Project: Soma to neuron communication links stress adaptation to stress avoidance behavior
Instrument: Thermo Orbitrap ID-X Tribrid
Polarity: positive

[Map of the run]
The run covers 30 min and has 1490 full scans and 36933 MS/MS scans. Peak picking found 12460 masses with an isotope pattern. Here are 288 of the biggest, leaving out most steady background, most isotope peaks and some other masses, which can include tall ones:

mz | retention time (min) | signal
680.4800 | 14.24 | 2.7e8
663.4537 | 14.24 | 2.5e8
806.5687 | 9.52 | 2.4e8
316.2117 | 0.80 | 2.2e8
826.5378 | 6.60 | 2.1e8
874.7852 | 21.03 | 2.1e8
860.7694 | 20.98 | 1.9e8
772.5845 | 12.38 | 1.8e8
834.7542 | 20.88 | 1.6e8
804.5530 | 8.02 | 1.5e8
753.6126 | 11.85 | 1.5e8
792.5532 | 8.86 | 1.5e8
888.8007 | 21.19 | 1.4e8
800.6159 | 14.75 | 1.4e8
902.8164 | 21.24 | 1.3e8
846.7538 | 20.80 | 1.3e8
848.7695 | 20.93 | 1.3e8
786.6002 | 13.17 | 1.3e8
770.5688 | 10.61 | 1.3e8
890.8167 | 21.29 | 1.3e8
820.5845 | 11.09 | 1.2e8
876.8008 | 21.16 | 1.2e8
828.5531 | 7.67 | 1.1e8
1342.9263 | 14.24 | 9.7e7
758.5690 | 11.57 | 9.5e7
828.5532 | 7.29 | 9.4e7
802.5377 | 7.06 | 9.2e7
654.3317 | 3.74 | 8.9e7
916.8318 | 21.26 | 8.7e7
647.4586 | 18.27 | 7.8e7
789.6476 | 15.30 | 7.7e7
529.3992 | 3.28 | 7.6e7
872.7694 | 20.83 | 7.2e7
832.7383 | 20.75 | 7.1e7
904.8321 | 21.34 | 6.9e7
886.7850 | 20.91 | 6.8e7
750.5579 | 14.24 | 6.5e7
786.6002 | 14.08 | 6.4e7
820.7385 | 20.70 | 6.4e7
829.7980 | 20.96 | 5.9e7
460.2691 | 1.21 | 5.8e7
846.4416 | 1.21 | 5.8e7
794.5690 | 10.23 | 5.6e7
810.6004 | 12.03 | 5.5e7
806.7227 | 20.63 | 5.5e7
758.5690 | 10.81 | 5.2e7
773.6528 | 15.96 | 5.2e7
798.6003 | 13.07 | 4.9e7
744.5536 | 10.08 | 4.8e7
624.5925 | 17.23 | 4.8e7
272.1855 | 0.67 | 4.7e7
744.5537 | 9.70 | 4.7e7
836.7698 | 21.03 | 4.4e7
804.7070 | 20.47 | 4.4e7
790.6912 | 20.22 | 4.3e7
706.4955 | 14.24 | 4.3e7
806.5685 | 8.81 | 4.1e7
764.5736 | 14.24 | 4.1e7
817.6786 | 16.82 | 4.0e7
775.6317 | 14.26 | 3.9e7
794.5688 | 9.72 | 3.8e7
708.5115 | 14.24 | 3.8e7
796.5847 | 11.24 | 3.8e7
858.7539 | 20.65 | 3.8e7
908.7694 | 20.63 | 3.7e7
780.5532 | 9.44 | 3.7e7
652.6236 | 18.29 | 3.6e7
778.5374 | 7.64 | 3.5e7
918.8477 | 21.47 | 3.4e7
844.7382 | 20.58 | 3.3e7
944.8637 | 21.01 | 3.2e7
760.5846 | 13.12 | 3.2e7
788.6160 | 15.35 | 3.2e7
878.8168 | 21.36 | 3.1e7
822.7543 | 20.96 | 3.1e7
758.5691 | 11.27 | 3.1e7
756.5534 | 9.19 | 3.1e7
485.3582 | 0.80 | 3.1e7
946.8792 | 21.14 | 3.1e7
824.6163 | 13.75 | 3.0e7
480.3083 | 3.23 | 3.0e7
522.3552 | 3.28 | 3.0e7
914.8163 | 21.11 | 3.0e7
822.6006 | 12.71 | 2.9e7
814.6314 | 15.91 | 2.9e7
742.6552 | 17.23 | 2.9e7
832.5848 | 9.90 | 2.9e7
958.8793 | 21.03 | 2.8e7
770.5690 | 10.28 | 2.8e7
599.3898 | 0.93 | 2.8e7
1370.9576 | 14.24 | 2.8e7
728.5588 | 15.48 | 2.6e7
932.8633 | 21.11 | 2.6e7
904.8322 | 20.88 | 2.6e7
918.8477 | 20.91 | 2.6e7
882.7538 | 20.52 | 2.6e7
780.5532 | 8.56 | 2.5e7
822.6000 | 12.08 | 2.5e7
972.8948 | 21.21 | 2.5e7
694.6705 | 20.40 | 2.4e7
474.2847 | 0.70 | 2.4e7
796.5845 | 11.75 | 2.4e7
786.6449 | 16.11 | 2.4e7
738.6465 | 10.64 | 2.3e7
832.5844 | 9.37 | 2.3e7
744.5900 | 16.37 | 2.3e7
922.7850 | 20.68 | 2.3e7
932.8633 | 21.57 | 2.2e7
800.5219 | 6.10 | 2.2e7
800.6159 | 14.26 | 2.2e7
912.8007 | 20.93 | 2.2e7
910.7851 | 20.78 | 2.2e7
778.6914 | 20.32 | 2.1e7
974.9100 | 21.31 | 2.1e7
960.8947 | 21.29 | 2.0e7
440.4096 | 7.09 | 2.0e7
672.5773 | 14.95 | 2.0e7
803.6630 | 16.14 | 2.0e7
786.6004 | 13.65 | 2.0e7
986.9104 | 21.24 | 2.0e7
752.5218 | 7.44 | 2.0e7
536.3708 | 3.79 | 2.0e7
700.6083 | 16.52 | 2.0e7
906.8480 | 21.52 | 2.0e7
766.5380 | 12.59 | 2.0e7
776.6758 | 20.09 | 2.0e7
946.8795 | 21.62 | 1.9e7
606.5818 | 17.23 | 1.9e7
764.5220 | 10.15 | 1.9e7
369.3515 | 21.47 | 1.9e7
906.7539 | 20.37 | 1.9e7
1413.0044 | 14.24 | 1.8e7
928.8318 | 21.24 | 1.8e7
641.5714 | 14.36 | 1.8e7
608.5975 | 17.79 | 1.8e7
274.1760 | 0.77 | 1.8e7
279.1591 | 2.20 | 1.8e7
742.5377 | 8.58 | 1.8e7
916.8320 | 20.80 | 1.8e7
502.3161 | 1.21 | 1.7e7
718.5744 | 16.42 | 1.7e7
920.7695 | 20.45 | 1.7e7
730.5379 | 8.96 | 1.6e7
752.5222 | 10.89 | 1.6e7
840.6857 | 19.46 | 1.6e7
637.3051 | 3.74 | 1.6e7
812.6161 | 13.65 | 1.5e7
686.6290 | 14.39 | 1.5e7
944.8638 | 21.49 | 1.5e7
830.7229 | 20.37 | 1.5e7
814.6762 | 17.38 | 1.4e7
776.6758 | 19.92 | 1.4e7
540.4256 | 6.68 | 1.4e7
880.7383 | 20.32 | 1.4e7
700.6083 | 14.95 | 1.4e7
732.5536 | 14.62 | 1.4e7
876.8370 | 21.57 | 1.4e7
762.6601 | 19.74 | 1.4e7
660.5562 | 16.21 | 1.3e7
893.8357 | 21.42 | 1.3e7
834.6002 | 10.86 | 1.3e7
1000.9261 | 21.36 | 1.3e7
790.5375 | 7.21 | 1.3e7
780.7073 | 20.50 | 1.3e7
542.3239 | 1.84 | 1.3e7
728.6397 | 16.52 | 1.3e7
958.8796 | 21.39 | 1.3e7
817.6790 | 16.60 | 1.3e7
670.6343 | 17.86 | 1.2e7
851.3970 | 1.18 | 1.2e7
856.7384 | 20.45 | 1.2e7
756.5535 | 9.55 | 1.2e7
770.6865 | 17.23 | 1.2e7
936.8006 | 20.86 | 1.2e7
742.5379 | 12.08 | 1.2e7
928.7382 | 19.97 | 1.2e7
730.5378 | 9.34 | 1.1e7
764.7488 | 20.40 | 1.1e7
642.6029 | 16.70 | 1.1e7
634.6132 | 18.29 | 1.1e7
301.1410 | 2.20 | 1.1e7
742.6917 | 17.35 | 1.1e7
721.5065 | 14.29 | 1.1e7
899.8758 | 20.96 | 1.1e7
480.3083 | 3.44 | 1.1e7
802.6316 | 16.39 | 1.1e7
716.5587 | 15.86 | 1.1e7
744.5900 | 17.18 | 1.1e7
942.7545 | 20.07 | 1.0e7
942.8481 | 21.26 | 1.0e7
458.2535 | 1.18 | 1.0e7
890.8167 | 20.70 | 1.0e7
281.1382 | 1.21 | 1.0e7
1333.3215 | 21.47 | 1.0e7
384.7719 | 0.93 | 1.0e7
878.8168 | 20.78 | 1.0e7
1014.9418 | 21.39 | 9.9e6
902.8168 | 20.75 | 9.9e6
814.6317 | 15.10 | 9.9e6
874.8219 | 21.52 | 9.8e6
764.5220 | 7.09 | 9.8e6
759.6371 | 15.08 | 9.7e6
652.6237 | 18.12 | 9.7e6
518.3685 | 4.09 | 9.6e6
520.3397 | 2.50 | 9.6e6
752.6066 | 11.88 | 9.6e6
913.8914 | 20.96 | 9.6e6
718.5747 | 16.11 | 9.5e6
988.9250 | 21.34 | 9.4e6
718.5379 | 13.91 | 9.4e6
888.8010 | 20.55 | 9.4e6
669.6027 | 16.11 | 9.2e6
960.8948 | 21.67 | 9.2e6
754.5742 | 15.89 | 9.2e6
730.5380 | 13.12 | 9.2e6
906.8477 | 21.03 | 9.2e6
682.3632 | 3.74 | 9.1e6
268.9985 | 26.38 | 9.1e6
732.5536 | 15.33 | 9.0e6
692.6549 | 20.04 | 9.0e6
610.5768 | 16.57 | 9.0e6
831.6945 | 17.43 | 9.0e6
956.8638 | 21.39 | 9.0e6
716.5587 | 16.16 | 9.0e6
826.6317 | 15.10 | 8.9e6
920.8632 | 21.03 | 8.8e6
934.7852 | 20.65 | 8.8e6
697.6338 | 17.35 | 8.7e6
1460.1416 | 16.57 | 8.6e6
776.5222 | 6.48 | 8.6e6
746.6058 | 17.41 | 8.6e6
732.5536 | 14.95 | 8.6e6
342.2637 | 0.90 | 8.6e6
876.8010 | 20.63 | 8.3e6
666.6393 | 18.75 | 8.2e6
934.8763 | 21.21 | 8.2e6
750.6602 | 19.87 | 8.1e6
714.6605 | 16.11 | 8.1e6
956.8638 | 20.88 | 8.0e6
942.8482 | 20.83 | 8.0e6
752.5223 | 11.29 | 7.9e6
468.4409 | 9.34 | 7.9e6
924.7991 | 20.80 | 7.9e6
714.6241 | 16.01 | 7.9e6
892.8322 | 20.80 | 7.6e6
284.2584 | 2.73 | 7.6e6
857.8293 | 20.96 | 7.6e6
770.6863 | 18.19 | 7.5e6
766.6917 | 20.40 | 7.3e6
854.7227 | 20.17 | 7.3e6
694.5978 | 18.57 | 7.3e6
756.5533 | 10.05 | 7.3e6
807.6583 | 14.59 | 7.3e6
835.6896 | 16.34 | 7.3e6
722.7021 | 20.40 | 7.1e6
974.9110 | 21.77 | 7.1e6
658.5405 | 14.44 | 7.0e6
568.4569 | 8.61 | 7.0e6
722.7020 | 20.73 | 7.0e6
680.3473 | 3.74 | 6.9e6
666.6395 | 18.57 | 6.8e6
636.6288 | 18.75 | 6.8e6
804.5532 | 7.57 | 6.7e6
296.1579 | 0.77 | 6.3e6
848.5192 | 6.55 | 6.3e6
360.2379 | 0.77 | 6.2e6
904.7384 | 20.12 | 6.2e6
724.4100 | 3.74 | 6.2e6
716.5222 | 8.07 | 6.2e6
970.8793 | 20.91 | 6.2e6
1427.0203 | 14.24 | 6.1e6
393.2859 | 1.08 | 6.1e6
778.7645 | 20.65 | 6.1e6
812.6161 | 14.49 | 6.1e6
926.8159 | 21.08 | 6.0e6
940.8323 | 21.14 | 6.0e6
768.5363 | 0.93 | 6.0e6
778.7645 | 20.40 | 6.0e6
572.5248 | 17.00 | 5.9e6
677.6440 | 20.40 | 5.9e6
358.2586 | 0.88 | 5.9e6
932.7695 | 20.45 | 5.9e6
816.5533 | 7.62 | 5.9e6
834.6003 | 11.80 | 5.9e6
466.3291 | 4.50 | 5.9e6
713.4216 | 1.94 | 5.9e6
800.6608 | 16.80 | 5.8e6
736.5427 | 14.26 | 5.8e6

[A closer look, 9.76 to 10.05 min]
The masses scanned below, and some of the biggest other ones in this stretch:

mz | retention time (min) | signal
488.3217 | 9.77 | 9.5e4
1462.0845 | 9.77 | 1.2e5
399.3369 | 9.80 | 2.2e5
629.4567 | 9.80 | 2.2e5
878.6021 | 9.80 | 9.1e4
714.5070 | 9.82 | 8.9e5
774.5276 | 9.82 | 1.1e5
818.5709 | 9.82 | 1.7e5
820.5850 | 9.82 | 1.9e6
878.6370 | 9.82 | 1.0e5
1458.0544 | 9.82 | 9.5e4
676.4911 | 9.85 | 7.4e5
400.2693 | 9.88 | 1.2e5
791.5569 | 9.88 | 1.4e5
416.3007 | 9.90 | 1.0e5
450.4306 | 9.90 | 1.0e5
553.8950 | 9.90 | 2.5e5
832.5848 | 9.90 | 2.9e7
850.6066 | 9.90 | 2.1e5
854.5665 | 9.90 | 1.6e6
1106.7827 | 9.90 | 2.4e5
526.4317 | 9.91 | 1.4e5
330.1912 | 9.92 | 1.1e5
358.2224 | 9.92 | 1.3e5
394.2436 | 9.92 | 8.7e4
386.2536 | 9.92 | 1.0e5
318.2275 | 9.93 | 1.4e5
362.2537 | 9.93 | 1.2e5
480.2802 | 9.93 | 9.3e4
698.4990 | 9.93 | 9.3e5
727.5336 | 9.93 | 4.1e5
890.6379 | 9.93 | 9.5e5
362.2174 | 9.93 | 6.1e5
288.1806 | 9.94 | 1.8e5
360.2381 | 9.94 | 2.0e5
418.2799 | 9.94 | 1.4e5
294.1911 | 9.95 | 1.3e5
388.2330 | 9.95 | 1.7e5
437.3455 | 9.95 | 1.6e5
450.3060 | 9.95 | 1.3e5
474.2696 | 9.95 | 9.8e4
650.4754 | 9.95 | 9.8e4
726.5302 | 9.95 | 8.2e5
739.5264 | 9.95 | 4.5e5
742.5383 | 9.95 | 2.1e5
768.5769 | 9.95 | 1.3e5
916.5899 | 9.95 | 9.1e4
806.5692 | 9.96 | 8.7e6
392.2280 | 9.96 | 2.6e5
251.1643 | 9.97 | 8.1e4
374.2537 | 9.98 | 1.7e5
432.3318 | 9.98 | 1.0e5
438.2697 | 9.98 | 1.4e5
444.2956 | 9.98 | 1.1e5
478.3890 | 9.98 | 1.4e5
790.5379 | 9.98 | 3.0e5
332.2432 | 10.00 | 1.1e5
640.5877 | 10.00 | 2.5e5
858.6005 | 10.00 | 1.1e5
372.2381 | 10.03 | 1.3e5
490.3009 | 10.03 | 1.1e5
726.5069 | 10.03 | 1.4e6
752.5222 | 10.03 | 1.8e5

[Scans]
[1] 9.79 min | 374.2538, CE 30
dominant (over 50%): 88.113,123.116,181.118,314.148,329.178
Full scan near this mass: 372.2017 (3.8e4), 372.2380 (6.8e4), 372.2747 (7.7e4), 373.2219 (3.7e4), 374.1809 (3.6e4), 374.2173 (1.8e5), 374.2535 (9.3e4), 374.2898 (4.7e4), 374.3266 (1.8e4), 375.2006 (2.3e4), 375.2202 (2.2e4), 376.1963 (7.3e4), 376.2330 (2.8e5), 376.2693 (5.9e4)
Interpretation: Tentative composition C19H36NO6+. A better scan would help confirm this. Some main peaks are unassigned, so the spectrum may be mixed. The spectrum may be mixed.

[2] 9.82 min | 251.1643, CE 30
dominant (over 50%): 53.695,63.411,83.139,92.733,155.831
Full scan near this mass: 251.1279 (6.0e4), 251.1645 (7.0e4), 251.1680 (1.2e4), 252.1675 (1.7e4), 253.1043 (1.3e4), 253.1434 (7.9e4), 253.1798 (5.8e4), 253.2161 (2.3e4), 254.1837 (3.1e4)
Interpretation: Tentative composition C15H23O3+. A better scan would help confirm this. Some main peaks are unassigned, so the spectrum may be mixed. The spectrum may be mixed.

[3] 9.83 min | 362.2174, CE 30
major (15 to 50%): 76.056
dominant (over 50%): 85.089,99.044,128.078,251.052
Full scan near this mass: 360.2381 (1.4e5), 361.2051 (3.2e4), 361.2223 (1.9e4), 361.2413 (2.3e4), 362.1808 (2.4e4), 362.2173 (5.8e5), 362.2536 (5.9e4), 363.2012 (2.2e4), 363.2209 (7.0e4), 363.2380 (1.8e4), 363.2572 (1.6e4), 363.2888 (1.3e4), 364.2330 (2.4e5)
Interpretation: Tentative composition C17H32NO7+. A better scan would help confirm this. Some main peaks are unassigned, so the spectrum may be mixed.

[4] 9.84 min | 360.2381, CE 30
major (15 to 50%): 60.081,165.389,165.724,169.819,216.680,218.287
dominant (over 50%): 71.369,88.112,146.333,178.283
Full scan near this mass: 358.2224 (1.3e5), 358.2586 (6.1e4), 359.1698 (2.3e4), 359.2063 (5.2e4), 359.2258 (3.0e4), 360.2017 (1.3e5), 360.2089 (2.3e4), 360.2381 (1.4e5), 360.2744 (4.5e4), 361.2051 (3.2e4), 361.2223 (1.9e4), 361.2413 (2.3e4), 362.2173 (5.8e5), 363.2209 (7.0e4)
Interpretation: Tentative composition C18H34NO6+. Some main peaks are unassigned, so the spectrum may be mixed. The spectrum may be mixed.

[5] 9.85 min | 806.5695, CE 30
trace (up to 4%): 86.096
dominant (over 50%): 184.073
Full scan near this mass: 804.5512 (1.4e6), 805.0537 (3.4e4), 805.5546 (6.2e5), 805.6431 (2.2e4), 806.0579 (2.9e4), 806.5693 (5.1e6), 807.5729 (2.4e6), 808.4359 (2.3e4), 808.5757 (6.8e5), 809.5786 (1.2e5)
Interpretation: Fragments are those of a phosphatidylcholine. Mass fits PC 38:6, C46H80NO8P, as [M+H]+.
Peak assignments: 184.073: C5H15NO4P+

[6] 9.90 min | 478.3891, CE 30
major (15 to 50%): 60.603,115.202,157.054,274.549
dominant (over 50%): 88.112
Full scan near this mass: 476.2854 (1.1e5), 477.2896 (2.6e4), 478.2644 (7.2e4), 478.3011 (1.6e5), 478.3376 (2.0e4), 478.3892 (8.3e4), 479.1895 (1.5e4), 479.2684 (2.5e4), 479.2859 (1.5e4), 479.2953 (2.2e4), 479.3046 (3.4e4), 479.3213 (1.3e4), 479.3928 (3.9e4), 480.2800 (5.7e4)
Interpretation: Tentative composition C29H52NO4+. Estimated probability 0.62. Class: Steroids and steroid derivatives. The spectrum may be mixed.
Peak assignments: 88.112: C5H14N+

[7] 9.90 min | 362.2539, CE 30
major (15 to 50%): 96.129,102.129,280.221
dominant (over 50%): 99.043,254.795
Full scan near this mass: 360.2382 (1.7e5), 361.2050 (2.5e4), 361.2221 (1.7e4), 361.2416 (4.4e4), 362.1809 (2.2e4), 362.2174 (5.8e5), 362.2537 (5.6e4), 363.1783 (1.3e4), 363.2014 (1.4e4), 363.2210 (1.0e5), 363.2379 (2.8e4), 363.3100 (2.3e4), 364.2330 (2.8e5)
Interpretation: Tentative composition C18H36NO6+. A better scan would help confirm this. The spectrum may be mixed.

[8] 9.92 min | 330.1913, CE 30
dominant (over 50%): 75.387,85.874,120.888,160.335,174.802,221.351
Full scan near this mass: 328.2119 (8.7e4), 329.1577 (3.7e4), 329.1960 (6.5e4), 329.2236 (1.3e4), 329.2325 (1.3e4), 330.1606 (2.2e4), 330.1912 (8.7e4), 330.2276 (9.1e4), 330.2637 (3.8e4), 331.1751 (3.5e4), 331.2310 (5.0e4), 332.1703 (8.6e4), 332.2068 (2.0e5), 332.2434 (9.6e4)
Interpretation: Tentative composition C16H28NO6+. A better scan would help confirm this. Some main peaks are unassigned, so the spectrum may be mixed. The spectrum may be mixed.

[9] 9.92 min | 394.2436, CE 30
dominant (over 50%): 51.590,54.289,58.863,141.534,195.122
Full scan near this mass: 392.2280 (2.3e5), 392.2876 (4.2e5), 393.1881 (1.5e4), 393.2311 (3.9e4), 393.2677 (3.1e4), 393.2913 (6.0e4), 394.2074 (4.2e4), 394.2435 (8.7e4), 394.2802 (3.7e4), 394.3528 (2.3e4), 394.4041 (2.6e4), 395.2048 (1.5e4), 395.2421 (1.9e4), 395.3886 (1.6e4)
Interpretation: Tentative composition C18H36NO8+. This ion alone may not settle the call. Some main peaks are unassigned, so the spectrum may be mixed. The spectrum may be mixed.

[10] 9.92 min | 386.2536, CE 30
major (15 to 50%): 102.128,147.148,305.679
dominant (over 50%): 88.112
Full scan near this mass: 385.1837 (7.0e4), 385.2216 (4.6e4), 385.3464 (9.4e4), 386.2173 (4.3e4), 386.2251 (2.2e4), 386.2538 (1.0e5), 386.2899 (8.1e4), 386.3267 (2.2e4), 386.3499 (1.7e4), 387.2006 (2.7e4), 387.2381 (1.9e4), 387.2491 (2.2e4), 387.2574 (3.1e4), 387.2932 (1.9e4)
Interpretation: Tentative composition C20H36NO6+. A better scan would help confirm this. Estimated probability 0.71. The spectrum may be mixed.
Peak assignments: 102.128: C6H16N+; 88.112: C5H14N+

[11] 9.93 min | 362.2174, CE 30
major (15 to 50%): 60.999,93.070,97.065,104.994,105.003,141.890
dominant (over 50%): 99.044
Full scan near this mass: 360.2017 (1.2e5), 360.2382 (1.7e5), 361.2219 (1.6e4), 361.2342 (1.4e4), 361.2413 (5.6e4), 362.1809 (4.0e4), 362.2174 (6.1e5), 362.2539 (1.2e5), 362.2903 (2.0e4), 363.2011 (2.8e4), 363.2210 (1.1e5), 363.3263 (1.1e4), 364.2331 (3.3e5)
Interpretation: Tentative composition C17H32NO7+. A better scan would help confirm this. Estimated probability 0.88.
Peak assignments: 99.044: C5H7O2+; 97.065: C6H9O+; 93.070: C7H9+

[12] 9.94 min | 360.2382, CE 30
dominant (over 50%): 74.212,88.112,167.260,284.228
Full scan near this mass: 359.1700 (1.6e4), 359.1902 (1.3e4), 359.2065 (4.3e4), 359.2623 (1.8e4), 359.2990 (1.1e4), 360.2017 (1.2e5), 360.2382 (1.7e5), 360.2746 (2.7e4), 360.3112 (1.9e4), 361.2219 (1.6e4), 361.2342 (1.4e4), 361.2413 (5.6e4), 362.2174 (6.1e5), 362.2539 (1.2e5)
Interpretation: Tentative composition C18H34NO6+. A better scan would help confirm this. Some main peaks are unassigned, so the spectrum may be mixed.

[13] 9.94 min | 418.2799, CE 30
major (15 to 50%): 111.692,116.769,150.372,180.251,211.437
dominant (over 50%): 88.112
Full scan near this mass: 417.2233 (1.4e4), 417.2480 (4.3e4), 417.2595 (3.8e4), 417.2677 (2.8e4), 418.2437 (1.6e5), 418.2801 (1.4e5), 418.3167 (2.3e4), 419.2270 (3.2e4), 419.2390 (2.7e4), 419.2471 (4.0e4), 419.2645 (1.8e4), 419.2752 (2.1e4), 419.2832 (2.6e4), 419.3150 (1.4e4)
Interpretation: Tentative composition C21H40NO7+. This ion alone may not settle the call. Some main peaks are unassigned, so the spectrum may be mixed. The spectrum may be mixed.

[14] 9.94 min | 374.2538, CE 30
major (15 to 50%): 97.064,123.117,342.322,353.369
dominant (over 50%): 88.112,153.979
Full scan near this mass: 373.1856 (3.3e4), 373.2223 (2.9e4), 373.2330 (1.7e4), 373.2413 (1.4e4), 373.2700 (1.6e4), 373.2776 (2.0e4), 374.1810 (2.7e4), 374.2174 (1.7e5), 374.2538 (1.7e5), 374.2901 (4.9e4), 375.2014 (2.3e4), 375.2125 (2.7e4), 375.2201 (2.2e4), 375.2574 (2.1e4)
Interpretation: Tentative composition C19H36NO6+. A better scan would help confirm this. Estimated probability 0.88. The spectrum may be mixed.
Peak assignments: 123.117: C9H15+; 97.064: C6H9O+; 88.112: C5H14N+

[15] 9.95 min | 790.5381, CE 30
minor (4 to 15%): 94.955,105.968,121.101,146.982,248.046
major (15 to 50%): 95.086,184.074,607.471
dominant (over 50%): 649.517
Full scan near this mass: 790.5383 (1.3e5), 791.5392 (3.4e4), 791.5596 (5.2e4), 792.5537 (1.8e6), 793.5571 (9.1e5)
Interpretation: Ion formula C45H77NO8P+; adduct and structure open. Estimated probability 0.94. Class: Glycerophospholipids. A better scan would help confirm this.
Peak assignments: 649.517: C43H69O4+; 607.471: C40H63O4+; 248.046: C12H11NO3P+; 184.074: C5H15NO4P+; 121.101: C9H13+; 105.968: CHNO3P+; 95.086: C7H11+

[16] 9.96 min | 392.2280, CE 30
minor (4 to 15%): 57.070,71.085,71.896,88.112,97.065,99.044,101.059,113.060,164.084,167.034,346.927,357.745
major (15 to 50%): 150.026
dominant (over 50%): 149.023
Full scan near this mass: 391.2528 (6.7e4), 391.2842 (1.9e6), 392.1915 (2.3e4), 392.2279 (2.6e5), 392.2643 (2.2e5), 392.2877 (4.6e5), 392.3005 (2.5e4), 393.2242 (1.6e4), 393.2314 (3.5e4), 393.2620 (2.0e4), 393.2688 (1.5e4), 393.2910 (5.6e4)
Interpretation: Tentative composition C18H34NO8+. This ion alone may not settle the call. Estimated probability 0.65. The spectrum may be mixed.
Peak assignments: 167.034: C8H7O4+; 149.023: C8H5O3+; 113.060: C6H9O2+; 101.059: C5H9O2+; 99.044: C5H7O2+; 97.065: C6H9O+; 88.112: C5H14N+; 71.085: C5H11+; 57.070: C4H9+

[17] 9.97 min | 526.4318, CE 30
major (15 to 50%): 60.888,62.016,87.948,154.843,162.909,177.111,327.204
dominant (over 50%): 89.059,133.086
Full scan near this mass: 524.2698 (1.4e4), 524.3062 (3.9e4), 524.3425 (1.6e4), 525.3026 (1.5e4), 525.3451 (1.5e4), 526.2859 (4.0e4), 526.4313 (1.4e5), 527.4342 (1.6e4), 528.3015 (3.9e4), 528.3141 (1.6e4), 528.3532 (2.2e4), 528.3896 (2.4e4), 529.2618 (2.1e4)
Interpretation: Likely formula C27H56O8 ([M+NH4]+, ion C27H60NO8+). A better scan would help confirm this. Estimated probability 0.83.
Candidates for C27H56O8 [M+NH4]+, with the chance of each: CCCCCCCCCCCCCOCCOCCOCCOCCOCCOCCOCCO, p=21%; CCCCCCCCCCCC(C)OCCOCCOCCOCCOCCOCCOCCO (in silico), p=5%; something else, p=74%

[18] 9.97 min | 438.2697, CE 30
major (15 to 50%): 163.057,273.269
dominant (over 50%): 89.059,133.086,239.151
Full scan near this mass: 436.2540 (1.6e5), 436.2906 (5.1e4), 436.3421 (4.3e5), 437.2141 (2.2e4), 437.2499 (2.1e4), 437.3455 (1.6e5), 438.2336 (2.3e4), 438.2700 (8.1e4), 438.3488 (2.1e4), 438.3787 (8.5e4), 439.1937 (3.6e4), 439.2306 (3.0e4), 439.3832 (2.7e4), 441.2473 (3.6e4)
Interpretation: Tentative composition C20H40NO9+. This spectrum alone may not be enough to confirm it. Estimated probability 0.76. The spectrum may be mixed.
Peak assignments: 239.151: C13H21NO3+•; 133.086: C6H13O3+; 89.059: C4H9O2+

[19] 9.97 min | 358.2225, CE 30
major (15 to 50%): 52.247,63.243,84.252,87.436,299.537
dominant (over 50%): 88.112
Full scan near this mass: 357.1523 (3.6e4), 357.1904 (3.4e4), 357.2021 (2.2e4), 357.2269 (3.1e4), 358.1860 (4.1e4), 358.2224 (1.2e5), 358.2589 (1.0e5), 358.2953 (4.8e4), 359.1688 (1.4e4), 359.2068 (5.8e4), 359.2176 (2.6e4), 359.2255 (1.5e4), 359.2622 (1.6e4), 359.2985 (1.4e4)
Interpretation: Tentative composition C18H32NO6+. This ion alone may not settle the call. Some main peaks are unassigned, so the spectrum may be mixed. The spectrum may be mixed.

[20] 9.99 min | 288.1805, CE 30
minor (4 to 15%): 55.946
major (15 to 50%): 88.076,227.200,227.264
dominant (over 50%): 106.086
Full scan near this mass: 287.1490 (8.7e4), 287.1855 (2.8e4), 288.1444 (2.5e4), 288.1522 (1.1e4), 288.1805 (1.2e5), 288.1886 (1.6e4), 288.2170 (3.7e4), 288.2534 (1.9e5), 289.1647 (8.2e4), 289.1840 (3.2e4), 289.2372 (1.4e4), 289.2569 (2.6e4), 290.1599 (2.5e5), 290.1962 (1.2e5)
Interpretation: Ion formula C14H26NO5+; adduct and structure open. A better scan would help confirm this. Estimated probability 0.91. The spectrum may be mixed.
Peak assignments: 106.086: C4H12NO2+; 88.076: C4H10NO+

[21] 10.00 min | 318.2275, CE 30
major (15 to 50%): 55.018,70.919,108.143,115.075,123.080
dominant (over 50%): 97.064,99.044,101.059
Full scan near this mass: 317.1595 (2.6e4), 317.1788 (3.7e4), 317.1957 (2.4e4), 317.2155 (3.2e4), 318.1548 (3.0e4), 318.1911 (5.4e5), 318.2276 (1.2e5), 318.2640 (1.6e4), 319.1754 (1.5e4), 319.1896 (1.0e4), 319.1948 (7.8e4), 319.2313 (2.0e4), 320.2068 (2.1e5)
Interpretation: Tentative composition C16H32NO5+. A better scan would help confirm this. Estimated probability 0.87. The spectrum may be mixed.
Peak assignments: 123.080: C8H11O+; 115.075: C6H11O2+; 101.059: C5H9O2+; 99.044: C5H7O2+; 97.064: C6H9O+; 55.018: C3H3O+

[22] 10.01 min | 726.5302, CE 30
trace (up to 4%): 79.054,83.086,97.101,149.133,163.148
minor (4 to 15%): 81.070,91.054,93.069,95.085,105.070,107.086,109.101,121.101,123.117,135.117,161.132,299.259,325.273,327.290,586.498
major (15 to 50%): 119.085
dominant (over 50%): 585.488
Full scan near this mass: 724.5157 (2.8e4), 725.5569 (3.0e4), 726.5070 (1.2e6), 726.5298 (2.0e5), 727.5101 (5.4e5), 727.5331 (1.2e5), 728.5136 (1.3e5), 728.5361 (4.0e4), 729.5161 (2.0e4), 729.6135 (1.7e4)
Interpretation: Tentative formulas, best first: C44H72NO7+ 0.84. The first would be C44H71NO7 as [M+H]+. Under C44H72NO7+: peaks explained: 586.498 C41H64NO+, 585.488 C38H65O4+, 325.273 C20H37O3+, 161.132 C12H17+, 135.117 C10H15+, 123.117 C9H15+, 121.101 C9H13+, 119.085 C9H11+, 109.101 C8H13+, 107.086 C8H11+, 105.070 C8H9+, 95.085 C7H11+, 93.069 C7H9+, 91.054 C7H7+, 81.070 C6H9+. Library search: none. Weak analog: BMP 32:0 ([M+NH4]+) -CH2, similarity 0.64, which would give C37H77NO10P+. The spectrum may be mixed.

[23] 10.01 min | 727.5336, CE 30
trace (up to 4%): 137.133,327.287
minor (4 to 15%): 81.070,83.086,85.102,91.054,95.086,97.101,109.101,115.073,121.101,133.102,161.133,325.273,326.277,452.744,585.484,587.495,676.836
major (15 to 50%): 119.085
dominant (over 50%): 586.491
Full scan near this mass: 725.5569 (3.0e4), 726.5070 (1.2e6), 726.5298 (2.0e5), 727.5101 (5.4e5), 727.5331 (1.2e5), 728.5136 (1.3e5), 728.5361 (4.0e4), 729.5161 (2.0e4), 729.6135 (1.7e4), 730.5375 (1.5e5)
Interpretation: By mass alone: 121.101 C9H13+, 119.085 C9H11+, 109.101 C8H13+, 95.086 C7H11+, 81.070 C6H9+. Formula: undetermined. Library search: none. The spectrum may be mixed.

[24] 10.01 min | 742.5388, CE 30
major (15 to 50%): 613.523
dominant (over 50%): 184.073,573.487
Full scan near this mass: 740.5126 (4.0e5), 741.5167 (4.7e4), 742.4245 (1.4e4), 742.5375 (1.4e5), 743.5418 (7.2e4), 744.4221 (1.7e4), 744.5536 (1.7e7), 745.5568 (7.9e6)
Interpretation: Likely formula C41H76NO8P ([M+H]+, ion C41H77NO8P+). Estimated probability 0.92. Class: Glycerophospholipids. A better scan would help confirm this.
Peak assignments: 573.487: C37H65O4+; 184.073: C5H15NO4P+

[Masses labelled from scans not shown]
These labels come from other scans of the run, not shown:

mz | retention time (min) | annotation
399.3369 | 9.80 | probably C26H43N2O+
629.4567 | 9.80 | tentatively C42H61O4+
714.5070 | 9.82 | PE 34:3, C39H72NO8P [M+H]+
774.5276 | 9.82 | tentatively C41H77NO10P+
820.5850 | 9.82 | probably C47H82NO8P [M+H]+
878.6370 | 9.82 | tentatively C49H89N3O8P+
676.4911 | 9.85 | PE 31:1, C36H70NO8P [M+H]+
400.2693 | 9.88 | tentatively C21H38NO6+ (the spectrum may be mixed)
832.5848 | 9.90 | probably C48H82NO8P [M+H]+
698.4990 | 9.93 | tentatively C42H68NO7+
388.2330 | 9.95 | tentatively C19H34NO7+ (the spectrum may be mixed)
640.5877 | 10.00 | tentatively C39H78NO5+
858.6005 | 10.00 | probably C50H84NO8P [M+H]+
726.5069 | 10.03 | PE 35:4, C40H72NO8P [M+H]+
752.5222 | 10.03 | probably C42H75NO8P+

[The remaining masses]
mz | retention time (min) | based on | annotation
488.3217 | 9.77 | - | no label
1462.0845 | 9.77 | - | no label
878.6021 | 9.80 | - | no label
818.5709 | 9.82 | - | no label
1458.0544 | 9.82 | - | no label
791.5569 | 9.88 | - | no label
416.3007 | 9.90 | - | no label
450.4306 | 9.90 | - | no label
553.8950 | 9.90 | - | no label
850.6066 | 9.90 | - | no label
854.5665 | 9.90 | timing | probably [M+Na]+ of the molecule that gives 832.5848 (C48H82NO8P)
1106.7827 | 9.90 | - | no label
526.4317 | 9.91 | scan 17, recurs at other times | probably C27H56O8 [M+NH4]+ (perhaps background, or a peak's tail)
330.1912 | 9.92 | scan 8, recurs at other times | tentatively C16H28NO6+ (the spectrum may be mixed) (perhaps background, or a peak's tail)
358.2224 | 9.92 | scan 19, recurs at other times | tentatively C18H32NO6+ (the spectrum may be mixed) (perhaps background, or a peak's tail)
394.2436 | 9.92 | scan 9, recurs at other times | tentatively C18H36NO8+ (the spectrum may be mixed) (perhaps background, or a peak's tail)
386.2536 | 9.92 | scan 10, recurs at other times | tentatively C20H36NO6+ (the spectrum may be mixed) (perhaps background, or a peak's tail)
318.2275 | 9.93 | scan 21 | tentatively C16H32NO5+ (the spectrum may be mixed)
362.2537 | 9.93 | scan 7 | tentatively C18H36NO6+ (the spectrum may be mixed)
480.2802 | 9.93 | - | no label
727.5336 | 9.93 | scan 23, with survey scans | probably an isotope peak of 726.5302
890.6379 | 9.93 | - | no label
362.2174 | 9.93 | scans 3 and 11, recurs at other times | tentatively C17H32NO7+ (the spectrum may be mixed) (perhaps background, or a peak's tail)
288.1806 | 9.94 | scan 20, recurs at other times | probably C14H26NO5+ (the spectrum may be mixed) (perhaps background, or a peak's tail)
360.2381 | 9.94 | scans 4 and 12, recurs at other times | tentatively C18H34NO6+ (the spectrum may be mixed) (perhaps background, or a peak's tail)
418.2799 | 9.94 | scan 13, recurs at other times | tentatively C21H40NO7+ (the spectrum may be mixed) (perhaps background, or a peak's tail)
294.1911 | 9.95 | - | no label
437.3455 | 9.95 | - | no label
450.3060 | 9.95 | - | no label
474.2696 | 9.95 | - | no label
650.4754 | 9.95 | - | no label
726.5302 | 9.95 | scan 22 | no label
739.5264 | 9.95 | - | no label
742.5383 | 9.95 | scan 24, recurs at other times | probably C41H76NO8P [M+H]+ (perhaps background, or a peak's tail)
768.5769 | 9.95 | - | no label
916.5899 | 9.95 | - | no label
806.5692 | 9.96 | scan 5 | PC 38:6, C46H80NO8P [M+H]+
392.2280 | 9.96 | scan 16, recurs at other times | tentatively C18H34NO8+ (the spectrum may be mixed) (perhaps background, or a peak's tail)
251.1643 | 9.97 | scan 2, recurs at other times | tentatively C15H23O3+ (the spectrum may be mixed) (perhaps background, or a peak's tail)
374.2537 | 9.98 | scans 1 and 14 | tentatively C19H36NO6+ (the spectrum may be mixed)
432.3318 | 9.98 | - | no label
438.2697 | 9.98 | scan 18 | tentatively C20H40NO9+ (the spectrum may be mixed)
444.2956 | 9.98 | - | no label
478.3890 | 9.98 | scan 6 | tentatively C29H52NO4+ (the spectrum may be mixed)
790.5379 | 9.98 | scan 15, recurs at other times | probably C45H77NO8P+ (perhaps background, or a peak's tail)
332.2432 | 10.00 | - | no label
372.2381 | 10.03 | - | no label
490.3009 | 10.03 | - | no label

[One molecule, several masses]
- At 9.90 min, 2 masses probably come from one molecule, C48H82NO8P: 832.5848 [M+H]+ and 854.5665 [M+Na]+.